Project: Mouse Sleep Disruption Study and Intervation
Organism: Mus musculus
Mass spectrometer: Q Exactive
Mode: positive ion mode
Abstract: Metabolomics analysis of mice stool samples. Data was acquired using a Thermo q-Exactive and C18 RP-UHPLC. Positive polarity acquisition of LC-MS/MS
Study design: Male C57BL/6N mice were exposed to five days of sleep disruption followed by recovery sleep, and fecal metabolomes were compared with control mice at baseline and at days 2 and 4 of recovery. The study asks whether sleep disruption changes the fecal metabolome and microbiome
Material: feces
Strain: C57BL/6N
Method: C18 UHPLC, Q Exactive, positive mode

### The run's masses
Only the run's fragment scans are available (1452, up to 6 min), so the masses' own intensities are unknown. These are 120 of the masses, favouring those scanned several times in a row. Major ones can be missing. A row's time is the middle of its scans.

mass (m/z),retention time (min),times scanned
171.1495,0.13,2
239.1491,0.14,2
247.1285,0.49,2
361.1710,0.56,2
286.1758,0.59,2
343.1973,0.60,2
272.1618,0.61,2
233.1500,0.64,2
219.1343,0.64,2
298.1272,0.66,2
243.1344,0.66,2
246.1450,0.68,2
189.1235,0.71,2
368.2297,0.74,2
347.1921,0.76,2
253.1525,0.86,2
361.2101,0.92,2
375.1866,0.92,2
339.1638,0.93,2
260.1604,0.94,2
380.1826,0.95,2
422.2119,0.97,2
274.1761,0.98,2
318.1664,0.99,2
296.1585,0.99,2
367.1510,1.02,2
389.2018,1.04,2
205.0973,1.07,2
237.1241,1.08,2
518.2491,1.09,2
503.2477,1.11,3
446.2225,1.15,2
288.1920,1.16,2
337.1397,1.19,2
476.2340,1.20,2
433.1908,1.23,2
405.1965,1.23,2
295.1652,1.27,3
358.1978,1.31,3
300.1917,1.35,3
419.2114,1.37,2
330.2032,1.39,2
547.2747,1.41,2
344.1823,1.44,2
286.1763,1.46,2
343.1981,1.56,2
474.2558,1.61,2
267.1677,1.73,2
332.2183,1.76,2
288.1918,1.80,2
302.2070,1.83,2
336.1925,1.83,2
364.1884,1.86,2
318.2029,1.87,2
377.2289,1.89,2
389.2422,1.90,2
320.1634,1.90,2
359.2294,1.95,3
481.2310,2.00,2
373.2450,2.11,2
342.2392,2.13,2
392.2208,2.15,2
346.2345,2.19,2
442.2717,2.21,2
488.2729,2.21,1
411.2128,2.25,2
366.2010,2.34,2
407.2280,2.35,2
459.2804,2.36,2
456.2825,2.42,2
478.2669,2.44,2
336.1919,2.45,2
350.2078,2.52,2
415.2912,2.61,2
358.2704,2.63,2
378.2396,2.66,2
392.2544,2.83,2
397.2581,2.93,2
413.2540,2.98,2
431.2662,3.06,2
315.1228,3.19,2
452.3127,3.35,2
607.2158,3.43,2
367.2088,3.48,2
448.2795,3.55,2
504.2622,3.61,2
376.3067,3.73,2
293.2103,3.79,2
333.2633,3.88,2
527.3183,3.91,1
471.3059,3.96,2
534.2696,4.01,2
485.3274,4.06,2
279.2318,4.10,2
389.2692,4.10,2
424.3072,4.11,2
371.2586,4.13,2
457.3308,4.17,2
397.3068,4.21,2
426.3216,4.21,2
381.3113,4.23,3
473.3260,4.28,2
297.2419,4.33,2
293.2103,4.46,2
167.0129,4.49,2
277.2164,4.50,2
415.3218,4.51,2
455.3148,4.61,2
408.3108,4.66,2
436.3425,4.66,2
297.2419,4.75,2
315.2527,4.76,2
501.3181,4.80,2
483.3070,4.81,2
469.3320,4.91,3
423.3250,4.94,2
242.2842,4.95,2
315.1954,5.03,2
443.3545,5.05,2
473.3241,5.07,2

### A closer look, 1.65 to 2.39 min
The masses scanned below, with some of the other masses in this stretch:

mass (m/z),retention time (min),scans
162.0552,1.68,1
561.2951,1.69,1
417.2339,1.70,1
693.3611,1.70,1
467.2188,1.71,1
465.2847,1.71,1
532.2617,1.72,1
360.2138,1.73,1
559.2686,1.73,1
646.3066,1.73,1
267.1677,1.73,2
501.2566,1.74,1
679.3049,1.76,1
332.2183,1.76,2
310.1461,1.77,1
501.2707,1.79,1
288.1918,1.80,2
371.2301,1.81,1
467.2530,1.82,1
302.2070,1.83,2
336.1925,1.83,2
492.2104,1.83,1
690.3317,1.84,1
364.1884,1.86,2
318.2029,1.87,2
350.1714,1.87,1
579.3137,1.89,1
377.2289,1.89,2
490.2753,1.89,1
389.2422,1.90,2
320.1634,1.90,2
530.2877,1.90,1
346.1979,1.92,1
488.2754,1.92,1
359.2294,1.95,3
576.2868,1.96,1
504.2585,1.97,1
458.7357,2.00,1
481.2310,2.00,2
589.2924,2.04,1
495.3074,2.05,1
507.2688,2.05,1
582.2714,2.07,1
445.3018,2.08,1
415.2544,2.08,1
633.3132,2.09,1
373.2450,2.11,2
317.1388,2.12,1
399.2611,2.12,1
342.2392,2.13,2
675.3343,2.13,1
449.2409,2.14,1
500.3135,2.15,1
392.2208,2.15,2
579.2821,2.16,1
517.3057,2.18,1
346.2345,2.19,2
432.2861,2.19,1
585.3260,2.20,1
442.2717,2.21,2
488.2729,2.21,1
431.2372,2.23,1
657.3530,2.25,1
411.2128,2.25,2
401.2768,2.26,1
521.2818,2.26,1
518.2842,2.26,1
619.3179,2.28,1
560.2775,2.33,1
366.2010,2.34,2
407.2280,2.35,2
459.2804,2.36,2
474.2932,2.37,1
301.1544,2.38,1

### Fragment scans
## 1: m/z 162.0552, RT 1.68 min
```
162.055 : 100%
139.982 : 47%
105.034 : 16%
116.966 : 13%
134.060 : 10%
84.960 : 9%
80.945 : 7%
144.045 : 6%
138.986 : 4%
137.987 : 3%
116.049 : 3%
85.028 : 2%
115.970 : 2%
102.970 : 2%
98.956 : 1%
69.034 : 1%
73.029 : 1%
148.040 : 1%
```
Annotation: C9H8NO2+; most likely C9H7NO2 as [M+H]+. No structure assigned.

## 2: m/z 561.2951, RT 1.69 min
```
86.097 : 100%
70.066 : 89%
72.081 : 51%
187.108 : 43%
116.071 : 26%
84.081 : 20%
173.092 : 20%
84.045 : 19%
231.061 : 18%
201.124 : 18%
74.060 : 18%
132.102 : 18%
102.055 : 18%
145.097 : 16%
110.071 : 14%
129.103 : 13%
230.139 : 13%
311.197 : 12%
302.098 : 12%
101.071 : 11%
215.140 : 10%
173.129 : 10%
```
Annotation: Best ion formula, uncertain: C28H41N4O8+. This ion alone may not settle the call. (p = 0.63).
Peak assignments:
  70.066 C4H8N+
  72.081 C4H10N+
  74.060 C3H8NO+
  84.045 C4H6NO+
  84.081 C5H10N+
  86.097 C5H12N+
  101.071 C4H9N2O+
  102.055 C4H8NO2+
  110.071 C5H8N3+
  116.071 C5H10NO2+
  129.103 C6H13N2O+
  132.102 C6H14NO2+
  145.097 C6H13N2O2+
  173.092 C7H13N2O3+
  173.129 C8H17N2O2+
  187.108 C8H15N2O3+
  201.124 C9H17N2O3+
  215.140 C10H19N2O3+
  230.139 C11H20NO4+
  231.061 C8H11N2O6+
  311.197 C16H27N2O4+

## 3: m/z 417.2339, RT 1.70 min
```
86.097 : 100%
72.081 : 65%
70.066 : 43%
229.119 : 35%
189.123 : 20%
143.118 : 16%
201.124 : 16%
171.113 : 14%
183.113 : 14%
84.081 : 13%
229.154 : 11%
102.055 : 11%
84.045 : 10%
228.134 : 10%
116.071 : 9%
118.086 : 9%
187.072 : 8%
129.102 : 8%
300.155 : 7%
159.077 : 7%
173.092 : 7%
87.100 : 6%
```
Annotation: C18H33N4O7+; most likely C18H32N4O7 as [M+H]+. No structure assigned. This scan alone may not settle the call. (p = 0.92).
Peak assignments:
  70.066 C4H8N+
  72.081 C4H10N+
  84.045 C4H6NO+
  84.081 C5H10N+
  86.097 C5H12N+
  102.055 C4H8NO2+
  116.071 C5H10NO2+
  118.086 C5H12NO2+
  129.102 C6H13N2O+
  143.118 C7H15N2O+
  159.077 C6H11N2O3+
  171.113 C8H15N2O2+
  173.092 C7H13N2O3+
  183.113 C9H15N2O2+
  187.072 C7H11N2O4+
  189.123 C8H17N2O3+
  201.124 C9H17N2O3+
  228.134 C10H18N3O3+
  229.119 C10H17N2O4+
  229.154 C11H21N2O3+
  300.155 C13H22N3O5+

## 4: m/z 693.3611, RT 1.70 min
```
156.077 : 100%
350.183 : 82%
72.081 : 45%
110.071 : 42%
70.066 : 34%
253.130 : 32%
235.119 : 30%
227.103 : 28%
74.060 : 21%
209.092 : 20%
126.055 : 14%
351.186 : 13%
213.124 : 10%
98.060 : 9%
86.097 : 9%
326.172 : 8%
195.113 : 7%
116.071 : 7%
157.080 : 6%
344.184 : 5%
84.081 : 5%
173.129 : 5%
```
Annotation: Best ion formula, uncertain: C31H49N8O10+. This scan alone may not settle the call. (p = 0.78).
Peak assignments:
  70.066 C4H8N+
  72.081 C4H10N+
  74.060 C3H8NO+
  84.081 C5H10N+
  86.097 C5H12N+
  98.060 C5H8NO+
  110.071 C5H8N3+
  116.071 C5H10NO2+
  126.055 C6H8NO2+
  156.077 C6H10N3O2+
  173.129 C8H17N2O2+
  195.113 C10H15N2O2+
  209.092 C10H13N2O3+
  213.124 C10H17N2O3+

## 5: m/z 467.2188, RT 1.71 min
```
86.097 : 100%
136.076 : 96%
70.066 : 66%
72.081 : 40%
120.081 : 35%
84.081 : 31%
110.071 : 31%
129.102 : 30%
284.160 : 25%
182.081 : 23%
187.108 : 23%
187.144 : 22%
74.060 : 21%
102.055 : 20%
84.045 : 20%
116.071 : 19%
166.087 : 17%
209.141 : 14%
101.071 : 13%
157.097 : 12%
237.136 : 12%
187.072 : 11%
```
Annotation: By mass alone: 116.071 C5H10NO2+, 102.055 C4H8NO2+, 101.071 C4H9N2O+, 86.097 C5H12N+, 84.081 C5H10N+, 84.045 C4H6NO+, 74.060 C3H8NO+, 72.081 C4H10N+, 70.066 C4H8N+.

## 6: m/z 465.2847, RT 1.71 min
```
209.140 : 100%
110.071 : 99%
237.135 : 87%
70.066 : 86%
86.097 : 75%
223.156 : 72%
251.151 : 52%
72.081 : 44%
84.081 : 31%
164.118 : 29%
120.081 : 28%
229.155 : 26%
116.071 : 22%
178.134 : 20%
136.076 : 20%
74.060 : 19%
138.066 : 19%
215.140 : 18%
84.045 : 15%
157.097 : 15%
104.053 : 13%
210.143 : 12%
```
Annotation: Best ion formula, uncertain: C22H37N6O5+. The call may need more than this one scan. (p = 0.53).
Peak assignments:
  70.066 C4H8N+
  72.081 C4H10N+
  74.060 C3H8NO+
  84.045 C4H6NO+
  84.081 C5H10N+
  86.097 C5H12N+
  110.071 C5H8N3+
  116.071 C5H10NO2+
  136.076 C8H10NO+
  138.066 C6H8N3O+
  157.097 C7H13N2O2+
  164.118 C9H14N3+
  178.134 C10H16N3+
  215.140 C10H19N2O3+
  229.155 C11H21N2O3+
  237.135 C11H17N4O2+
  251.151 C12H19N4O2+

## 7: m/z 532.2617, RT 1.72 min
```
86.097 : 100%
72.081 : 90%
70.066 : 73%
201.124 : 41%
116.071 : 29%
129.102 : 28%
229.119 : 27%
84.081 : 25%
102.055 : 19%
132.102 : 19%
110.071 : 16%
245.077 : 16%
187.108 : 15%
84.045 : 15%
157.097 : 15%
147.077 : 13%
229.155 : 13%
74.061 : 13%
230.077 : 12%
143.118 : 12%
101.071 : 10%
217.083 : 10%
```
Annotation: C22H38N5O10+; most likely C22H37N5O10 as [M+H]+. No structure assigned. This scan alone may not settle the call. (p = 0.90).
Peak assignments:
  70.066 C4H8N+
  72.081 C4H10N+
  74.061 C3H8NO+
  84.045 C4H6NO+
  84.081 C5H10N+
  86.097 C5H12N+
  101.071 C4H9N2O+
  102.055 C4H8NO2+
  110.071 C5H8N3+
  116.071 C5H10NO2+
  129.102 C6H13N2O+
  132.102 C6H14NO2+
  143.118 C7H15N2O+
  147.077 C5H11N2O3+
  157.097 C7H13N2O2+
  187.108 C8H15N2O3+
  201.124 C9H17N2O3+
  217.083 C8H13N2O5+
  229.119 C10H17N2O4+
  229.155 C11H21N2O3+
  230.077 C8H12N3O5+
  245.077 C9H13N2O6+

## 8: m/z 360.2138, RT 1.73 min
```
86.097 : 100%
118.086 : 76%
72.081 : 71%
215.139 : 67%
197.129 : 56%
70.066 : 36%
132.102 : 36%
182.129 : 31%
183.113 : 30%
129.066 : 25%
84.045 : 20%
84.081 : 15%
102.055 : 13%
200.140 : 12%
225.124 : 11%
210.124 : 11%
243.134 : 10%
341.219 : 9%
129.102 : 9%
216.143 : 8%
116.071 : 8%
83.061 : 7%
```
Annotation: [M+H]+ of C16H29N3O6; a weak lead is Glu-Ile-Val, CCC(C)C(NC(=O)C(N)CCC(=O)O)C(=O)NC(C(=O)O)C(C)C or something close to it. (p = 0.51). Class: Polypeptides.
Peak assignments:
  70.066 C4H8N+
  72.081 C4H10N+
  83.061 C4H7N2+
  84.045 C4H6NO+
  84.081 C5H10N+
  86.097 C5H12N+
  102.055 C4H8NO2+
  116.071 C5H10NO2+
  118.086 C5H12NO2+
  129.066 C5H9N2O2+
  129.102 C6H13N2O+
  132.102 C6H14NO2+
  182.129 C9H16N3O+
  183.113 C9H15N2O2+
  197.129 C10H17N2O2+
  200.140 C9H18N3O2+
  210.124 C10H16N3O2+
  215.139 C10H19N2O3+
  225.124 C11H17N2O3+
  243.134 C11H19N2O4+
Candidates for C16H29N3O6 [M+H]+, with the chance of each:
  Glu-Ile-Val, CCC(C)C(NC(=O)C(N)CCC(=O)O)C(=O)NC(C(=O)O)C(C)C: 0.34
  Glu-Leu-Val, CC(C)CC(NC(=O)C(N)CCC(=O)O)C(=O)NC(C(=O)O)C(C)C: 0.09
  none of these: 0.57

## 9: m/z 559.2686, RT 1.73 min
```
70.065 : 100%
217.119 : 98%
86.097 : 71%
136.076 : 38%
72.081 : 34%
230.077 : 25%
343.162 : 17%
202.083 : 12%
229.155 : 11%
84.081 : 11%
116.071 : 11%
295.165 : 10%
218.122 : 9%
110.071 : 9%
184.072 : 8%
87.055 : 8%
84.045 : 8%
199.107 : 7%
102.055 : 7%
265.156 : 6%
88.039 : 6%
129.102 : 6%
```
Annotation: C23H39N6O10+; most likely C23H38N6O10 as [M+H]+. No structure assigned. (p = 0.78).
Peak assignments:
  70.065 C4H8N+
  72.081 C4H10N+
  84.045 C4H6NO+
  84.081 C5H10N+
  86.097 C5H12N+
  87.055 C3H7N2O+
  88.039 C3H6NO2+
  102.055 C4H8NO2+
  110.071 C5H8N3+
  116.071 C5H10NO2+
  129.102 C6H13N2O+
  136.076 C8H10NO+
  199.107 C9H15N2O3+
  202.083 C7H12N3O4+
  229.155 C11H21N2O3+
  230.077 C8H12N3O5+
  265.156 C14H21N2O3+
  295.165 C15H23N2O4+

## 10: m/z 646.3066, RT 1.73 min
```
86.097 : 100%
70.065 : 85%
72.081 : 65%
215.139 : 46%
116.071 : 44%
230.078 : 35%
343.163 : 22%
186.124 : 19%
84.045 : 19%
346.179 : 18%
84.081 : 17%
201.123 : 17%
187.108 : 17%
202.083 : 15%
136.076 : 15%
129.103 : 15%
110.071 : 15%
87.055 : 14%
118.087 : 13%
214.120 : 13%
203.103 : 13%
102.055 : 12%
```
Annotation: C26H44N7O12+; most likely C26H43N7O12 as [M+H]+. No structure assigned. (p = 0.88).
Peak assignments:
  70.065 C4H8N+
  72.081 C4H10N+
  84.045 C4H6NO+
  84.081 C5H10N+
  86.097 C5H12N+
  87.055 C3H7N2O+
  102.055 C4H8NO2+
  110.071 C5H8N3+
  116.071 C5H10NO2+
  118.087 C5H12NO2+
  129.103 C6H13N2O+
  136.076 C8H10NO+
  186.124 C8H16N3O2+
  187.108 C8H15N2O3+
  201.123 C9H17N2O3+
  214.120 C9H16N3O3+
  215.139 C10H19N2O3+

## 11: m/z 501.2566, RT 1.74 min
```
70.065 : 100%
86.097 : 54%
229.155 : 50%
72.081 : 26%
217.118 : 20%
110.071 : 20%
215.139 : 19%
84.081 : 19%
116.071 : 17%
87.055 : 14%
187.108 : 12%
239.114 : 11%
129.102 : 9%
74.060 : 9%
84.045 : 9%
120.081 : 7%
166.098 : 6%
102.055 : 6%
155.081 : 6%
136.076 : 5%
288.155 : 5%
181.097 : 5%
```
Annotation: By mass alone: 116.071 C5H10NO2+, 102.055 C4H8NO2+, 87.055 C3H7N2O+, 86.097 C5H12N+, 84.081 C5H10N+, 84.045 C4H6NO+, 74.060 C3H8NO+, 72.081 C4H10N+, 70.065 C4H8N+.

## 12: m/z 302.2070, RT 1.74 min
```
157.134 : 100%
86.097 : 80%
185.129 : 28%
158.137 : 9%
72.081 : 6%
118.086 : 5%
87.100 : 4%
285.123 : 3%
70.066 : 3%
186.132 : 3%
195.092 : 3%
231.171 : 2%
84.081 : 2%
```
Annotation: [M+H]+ of C14H27N3O4; a weak lead is Ala-Ile-Val, CCC(C)C(NC(=O)C(C)N)C(=O)NC(C(=O)O)C(C)C or something close to it. (p = 0.58).
Peak assignments:
  72.081 C4H10N+
  86.097 C5H12N+
  118.086 C5H12NO2+
  157.134 C8H17N2O+
  185.129 C9H17N2O2+

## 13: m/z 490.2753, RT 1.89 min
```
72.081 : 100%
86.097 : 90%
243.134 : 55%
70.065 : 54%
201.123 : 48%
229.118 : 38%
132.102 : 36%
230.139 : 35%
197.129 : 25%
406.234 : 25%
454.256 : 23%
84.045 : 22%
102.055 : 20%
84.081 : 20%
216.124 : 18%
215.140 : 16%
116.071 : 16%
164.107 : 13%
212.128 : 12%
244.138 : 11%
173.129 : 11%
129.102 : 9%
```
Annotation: C22H40N3O9+; most likely C22H39N3O9 as [M+H]+. No structure assigned. This scan alone may not settle the call. (p = 0.76).
Peak assignments:
  70.065 C4H8N+
  72.081 C4H10N+
  84.045 C4H6NO+
  84.081 C5H10N+
  86.097 C5H12N+
  102.055 C4H8NO2+
  116.071 C5H10NO2+
  129.102 C6H13N2O+
  132.102 C6H14NO2+
  164.107 C10H14NO+
  173.129 C8H17N2O2+
  197.129 C10H17N2O2+
  201.123 C9H17N2O3+
  212.128 C11H18NO3+
  215.140 C10H19N2O3+
  216.124 C10H18NO4+
  229.118 C10H17N2O4+
  230.139 C11H20NO4+
  243.134 C11H19N2O4+
  406.234 C21H32N3O5+
  454.256 C22H36N3O7+ loss of 2 H2O

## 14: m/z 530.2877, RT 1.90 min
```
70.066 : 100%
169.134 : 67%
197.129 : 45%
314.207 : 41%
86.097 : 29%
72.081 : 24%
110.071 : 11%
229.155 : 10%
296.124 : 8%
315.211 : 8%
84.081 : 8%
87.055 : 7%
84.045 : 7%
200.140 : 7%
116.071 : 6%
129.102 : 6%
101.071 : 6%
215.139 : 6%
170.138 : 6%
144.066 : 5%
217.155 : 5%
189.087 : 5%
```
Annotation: By mass alone: 144.066 C6H10NO3+, 116.071 C5H10NO2+, 101.071 C4H9N2O+, 87.055 C3H7N2O+, 86.097 C5H12N+, 84.081 C5H10N+, 84.045 C4H6NO+, 72.081 C4H10N+, 70.066 C4H8N+.

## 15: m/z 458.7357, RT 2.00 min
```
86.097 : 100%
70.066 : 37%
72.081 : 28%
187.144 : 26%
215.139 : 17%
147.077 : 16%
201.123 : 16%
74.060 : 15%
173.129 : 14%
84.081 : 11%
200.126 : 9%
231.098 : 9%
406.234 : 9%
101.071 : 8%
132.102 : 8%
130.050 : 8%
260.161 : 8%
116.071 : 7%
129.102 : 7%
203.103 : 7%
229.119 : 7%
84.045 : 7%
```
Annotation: By mass alone: 130.050 C5H8NO3+, 116.071 C5H10NO2+, 101.071 C4H9N2O+, 86.097 C5H12N+, 84.081 C5H10N+, 84.045 C4H6NO+, 74.060 C3H8NO+, 72.081 C4H10N+, 70.066 C4H8N+.

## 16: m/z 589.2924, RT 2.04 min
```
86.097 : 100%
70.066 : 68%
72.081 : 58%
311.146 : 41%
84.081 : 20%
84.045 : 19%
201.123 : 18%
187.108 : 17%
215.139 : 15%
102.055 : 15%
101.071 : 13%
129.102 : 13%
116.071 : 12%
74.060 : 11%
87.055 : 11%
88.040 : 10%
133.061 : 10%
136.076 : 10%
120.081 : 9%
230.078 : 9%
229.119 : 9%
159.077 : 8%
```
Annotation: Best ion formula, uncertain: C23H41N8O10+. The call may need more than this one scan. (p = 0.54).
Peak assignments:
  70.066 C4H8N+
  72.081 C4H10N+
  74.060 C3H8NO+
  84.045 C4H6NO+
  84.081 C5H10N+
  86.097 C5H12N+
  87.055 C3H7N2O+
  88.040 C3H6NO2+
  101.071 C4H9N2O+
  102.055 C4H8NO2+
  116.071 C5H10NO2+
  129.102 C6H13N2O+
  133.061 C4H9N2O3+
  136.076 C8H10NO+
  159.077 C6H11N2O3+
  187.108 C8H15N2O3+
  201.123 C9H17N2O3+
  215.139 C10H19N2O3+

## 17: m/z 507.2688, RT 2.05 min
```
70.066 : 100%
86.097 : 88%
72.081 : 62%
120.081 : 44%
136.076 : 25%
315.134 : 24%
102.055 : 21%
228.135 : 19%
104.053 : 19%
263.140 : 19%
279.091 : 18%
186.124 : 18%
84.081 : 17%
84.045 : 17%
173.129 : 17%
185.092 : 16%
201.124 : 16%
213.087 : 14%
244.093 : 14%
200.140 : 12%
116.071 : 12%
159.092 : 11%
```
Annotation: By mass alone: 159.092 C10H11N2+, 116.071 C5H10NO2+, 102.055 C4H8NO2+, 86.097 C5H12N+, 84.081 C5H10N+, 84.045 C4H6NO+, 72.081 C4H10N+, 70.066 C4H8N+.

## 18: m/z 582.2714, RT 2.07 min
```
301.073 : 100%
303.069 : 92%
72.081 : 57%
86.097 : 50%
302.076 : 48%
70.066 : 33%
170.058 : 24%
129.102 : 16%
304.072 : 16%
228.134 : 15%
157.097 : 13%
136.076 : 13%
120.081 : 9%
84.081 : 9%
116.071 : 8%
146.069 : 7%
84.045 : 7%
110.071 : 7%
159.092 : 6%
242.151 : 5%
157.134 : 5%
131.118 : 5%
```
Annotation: By mass alone: 159.092 C10H11N2+, 116.071 C5H10NO2+, 86.097 C5H12N+, 84.081 C5H10N+, 84.045 C4H6NO+, 72.081 C4H10N+, 70.066 C4H8N+.

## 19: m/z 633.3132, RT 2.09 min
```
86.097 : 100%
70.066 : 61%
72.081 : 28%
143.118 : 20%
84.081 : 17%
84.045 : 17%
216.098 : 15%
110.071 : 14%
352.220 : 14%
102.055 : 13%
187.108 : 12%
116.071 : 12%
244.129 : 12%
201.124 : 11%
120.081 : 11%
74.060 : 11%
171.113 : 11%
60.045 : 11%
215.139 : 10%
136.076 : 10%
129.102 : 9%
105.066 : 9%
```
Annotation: By mass alone: 116.071 C5H10NO2+, 102.055 C4H8NO2+, 86.097 C5H12N+, 84.081 C5H10N+, 84.045 C4H6NO+, 74.060 C3H8NO+, 72.081 C4H10N+, 70.066 C4H8N+, 60.045 C2H6NO+.

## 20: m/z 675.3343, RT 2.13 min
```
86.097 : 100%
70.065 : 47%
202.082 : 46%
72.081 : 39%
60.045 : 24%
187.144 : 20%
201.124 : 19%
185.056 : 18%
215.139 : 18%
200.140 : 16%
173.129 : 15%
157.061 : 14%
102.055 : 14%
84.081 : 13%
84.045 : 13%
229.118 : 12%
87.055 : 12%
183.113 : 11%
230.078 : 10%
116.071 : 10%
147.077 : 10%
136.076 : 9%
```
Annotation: By mass alone: 157.061 C6H9N2O3+, 116.071 C5H10NO2+, 102.055 C4H8NO2+, 87.055 C3H7N2O+, 86.097 C5H12N+, 84.081 C5H10N+, 84.045 C4H6NO+, 72.081 C4H10N+, 70.065 C4H8N+, 60.045 C2H6NO+.

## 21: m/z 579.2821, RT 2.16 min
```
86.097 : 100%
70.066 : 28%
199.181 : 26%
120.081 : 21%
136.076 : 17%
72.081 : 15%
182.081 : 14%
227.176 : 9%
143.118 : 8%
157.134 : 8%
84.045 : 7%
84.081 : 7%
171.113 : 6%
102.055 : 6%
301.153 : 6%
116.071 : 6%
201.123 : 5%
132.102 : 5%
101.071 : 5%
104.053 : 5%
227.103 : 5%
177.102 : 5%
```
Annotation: By mass alone: 116.071 C5H10NO2+, 102.055 C4H8NO2+, 86.097 C5H12N+, 84.081 C5H10N+, 84.045 C4H6NO+, 72.081 C4H10N+, 70.066 C4H8N+.

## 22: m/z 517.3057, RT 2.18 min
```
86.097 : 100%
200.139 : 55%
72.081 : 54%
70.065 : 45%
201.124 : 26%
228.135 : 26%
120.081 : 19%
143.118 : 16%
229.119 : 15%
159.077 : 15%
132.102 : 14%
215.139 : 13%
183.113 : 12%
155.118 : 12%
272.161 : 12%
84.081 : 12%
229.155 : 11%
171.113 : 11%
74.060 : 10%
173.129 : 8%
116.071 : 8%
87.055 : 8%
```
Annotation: Best ion formula, uncertain: C23H42N5O8+. What was isolated is the M+1 isotope of that ion. (p = 0.60)

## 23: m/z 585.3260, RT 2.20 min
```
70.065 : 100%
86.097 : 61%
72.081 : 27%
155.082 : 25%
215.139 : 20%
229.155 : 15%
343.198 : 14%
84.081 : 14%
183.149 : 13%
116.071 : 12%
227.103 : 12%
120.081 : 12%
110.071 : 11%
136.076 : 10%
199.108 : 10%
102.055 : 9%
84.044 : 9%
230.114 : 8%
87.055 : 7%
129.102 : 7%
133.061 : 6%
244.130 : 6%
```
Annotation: C26H45N6O9+; most likely C26H44N6O9 as [M+H]+. No structure assigned. (p = 0.90). Class: Polypeptides. This scan alone may not settle the call.
Peak assignments:
  70.065 C4H8N+
  72.081 C4H10N+
  84.044 C4H6NO+
  84.081 C5H10N+
  86.097 C5H12N+
  87.055 C3H7N2O+
  102.055 C4H8NO2+
  110.071 C5H8N3+
  116.071 C5H10NO2+
  129.102 C6H13N2O+
  133.061 C4H9N2O3+
  136.076 C8H10NO+
  155.082 C7H11N2O2+
  183.149 C10H19N2O+
  199.108 C9H15N2O3+
  215.139 C10H19N2O3+
  227.103 C10H15N2O4+
  229.155 C11H21N2O3+
  230.114 C9H16N3O4+
  244.130 C10H18N3O4+
Candidates for C26H44N6O9 [M+H]+, with the chance of each:
  CC(C)CC(NC(=O)C1CCCN1C(=O)C(N)CCC(N)=O)C(=O)NC(CCC(=O)O)C(=O)NC(C(=O)O)C(C)C (in silico): 0.12
  none of these: 0.88

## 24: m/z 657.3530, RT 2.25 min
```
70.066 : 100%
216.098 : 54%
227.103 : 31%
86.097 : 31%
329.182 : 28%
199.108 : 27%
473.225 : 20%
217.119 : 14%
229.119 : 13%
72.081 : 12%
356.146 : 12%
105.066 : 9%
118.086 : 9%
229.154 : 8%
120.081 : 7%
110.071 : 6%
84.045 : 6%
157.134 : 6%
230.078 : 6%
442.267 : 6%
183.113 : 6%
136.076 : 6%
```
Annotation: By mass alone: 118.086 C5H12NO2+, 86.097 C5H12N+, 84.045 C4H6NO+, 72.081 C4H10N+, 70.066 C4H8N+.

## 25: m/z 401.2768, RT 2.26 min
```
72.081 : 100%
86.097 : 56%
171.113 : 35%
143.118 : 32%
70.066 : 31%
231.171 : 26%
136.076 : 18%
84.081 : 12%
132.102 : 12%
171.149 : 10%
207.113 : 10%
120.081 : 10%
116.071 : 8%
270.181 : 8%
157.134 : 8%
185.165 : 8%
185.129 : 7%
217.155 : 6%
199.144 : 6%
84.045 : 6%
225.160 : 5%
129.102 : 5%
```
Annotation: [M+H]+ of C19H36N4O5; a weak lead is CCC(C)C(NC(=O)C(NC(=O)C(C)NC(=O)C(N)C(C)C)C(C)C)C(=O)O or something close to it. (p = 0.51).
Peak assignments:
  70.066 C4H8N+
  72.081 C4H10N+
  84.045 C4H6NO+
  84.081 C5H10N+
  86.097 C5H12N+
  116.071 C5H10NO2+
  129.102 C6H13N2O+
  132.102 C6H14NO2+
  136.076 C8H10NO+
  143.118 C7H15N2O+
  157.134 C8H17N2O+
  171.113 C8H15N2O2+
  171.149 C9H19N2O+
  185.129 C9H17N2O2+
  185.165 C10H21N2O+
  199.144 C10H19N2O2+
  207.113 C11H15N2O2+
  217.155 C10H21N2O3+
  225.160 C12H21N2O2+
  231.171 C11H23N2O3+
  270.181 C13H24N3O3+

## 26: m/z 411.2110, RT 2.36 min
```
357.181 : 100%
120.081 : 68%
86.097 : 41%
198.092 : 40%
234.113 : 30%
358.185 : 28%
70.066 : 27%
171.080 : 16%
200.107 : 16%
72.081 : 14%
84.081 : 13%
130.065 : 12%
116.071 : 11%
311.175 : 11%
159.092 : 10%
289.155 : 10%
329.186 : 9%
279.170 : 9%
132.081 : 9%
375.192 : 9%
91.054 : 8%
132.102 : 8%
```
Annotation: C20H31N2O7+; most likely C20H30N2O7 as [M+H]+. No structure assigned. (p = 0.80). Class: Carboxylic acids and derivatives.
Peak assignments:
  70.066 C4H8N+
  72.081 C4H10N+
  84.081 C5H10N+
  86.097 C5H12N+
  91.054 C7H7+
  116.071 C5H10NO2+
  130.065 C9H8N+
  132.081 C9H10N+
  132.102 C6H14NO2+
  159.092 C10H11N2+
  171.080 C12H11O+
  198.092 C13H12NO+
  200.107 C13H14NO+
  234.113 C13H16NO3+
  279.170 C15H23N2O3+
  289.155 C16H21N2O3+
  311.175 C19H23N2O2+
  329.186 C19H25N2O3+
  357.181 C20H25N2O4+ loss of 3 H2O
  375.192 C20H27N2O5+ loss of 2 H2O

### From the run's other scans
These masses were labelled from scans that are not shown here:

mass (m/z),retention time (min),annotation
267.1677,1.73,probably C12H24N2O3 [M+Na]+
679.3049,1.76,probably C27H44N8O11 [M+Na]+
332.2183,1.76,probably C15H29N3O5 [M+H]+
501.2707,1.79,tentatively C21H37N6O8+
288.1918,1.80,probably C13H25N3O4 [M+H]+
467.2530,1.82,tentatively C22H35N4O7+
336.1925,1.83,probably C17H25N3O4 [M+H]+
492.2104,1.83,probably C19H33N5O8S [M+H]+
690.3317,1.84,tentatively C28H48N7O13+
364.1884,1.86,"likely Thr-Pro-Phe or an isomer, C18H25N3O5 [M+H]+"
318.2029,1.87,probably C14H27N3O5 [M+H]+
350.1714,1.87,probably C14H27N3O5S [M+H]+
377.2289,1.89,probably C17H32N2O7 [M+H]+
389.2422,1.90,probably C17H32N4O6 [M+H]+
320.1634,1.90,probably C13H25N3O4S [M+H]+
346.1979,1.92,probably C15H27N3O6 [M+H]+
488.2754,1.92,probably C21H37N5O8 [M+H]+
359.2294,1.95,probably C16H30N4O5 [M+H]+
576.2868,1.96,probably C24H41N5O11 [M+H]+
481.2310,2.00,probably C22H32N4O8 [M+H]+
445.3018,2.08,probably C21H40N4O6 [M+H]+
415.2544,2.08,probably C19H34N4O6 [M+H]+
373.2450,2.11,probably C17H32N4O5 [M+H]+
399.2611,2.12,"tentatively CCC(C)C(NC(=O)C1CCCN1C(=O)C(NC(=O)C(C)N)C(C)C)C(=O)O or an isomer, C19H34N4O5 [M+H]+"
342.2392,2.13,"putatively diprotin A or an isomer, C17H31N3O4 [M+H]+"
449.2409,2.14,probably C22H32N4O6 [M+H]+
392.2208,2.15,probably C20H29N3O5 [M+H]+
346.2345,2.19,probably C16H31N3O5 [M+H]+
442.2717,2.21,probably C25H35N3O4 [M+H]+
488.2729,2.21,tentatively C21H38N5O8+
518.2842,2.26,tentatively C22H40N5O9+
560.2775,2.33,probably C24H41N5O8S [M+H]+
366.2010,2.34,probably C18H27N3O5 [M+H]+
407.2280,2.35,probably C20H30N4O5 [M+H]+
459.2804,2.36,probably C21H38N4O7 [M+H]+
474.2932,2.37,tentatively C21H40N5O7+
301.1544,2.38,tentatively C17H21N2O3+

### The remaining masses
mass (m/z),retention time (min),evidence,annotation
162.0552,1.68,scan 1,probably C9H7NO2 [M+H]+
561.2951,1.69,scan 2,tentatively C28H41N4O8+
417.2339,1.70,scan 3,probably C18H32N4O7 [M+H]+
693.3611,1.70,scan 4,tentatively C31H49N8O10+
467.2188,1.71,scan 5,not assigned
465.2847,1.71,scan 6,tentatively C22H37N6O5+
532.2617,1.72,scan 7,probably C22H37N5O10 [M+H]+
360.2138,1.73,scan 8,"tentatively Glu-Ile-Val or an isomer, C16H29N3O6 [M+H]+"
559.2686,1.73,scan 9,probably C23H38N6O10 [M+H]+
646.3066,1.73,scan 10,probably C26H43N7O12 [M+H]+
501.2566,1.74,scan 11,not assigned
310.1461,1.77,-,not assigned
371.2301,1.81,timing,probably [M+H-H2O]+ of the molecule that gives 389.2422 (C17H32N4O6)
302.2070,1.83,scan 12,"tentatively Ala-Ile-Val or an isomer, C14H27N3O4 [M+H]+"
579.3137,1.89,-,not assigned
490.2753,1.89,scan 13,probably C22H39N3O9 [M+H]+
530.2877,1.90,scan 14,not assigned
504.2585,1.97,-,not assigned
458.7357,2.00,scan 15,not assigned
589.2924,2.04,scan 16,tentatively C23H41N8O10+
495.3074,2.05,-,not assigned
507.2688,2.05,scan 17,not assigned
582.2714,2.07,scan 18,not assigned
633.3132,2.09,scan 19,not assigned
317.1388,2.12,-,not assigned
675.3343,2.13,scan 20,not assigned
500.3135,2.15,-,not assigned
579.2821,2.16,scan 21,not assigned
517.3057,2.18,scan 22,perhaps an isotope peak of C23H42N5O8+
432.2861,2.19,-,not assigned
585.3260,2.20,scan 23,probably C26H44N6O9 [M+H]+
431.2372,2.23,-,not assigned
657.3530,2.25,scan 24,not assigned
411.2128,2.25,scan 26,probably C20H30N2O7 [M+H]+
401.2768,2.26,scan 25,"tentatively CCC(C)C(NC(=O)C(NC(=O)C(C)NC(=O)C(N)C(C)C)C(C)C)C(=O)O or an isomer, C19H36N4O5 [M+H]+"
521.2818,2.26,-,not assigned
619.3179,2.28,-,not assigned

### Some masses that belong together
- At 1.90 min, 2 masses probably come from one molecule, C17H32N4O6: 389.2422 [M+H]+ and 371.2301 [M+H-H2O]+.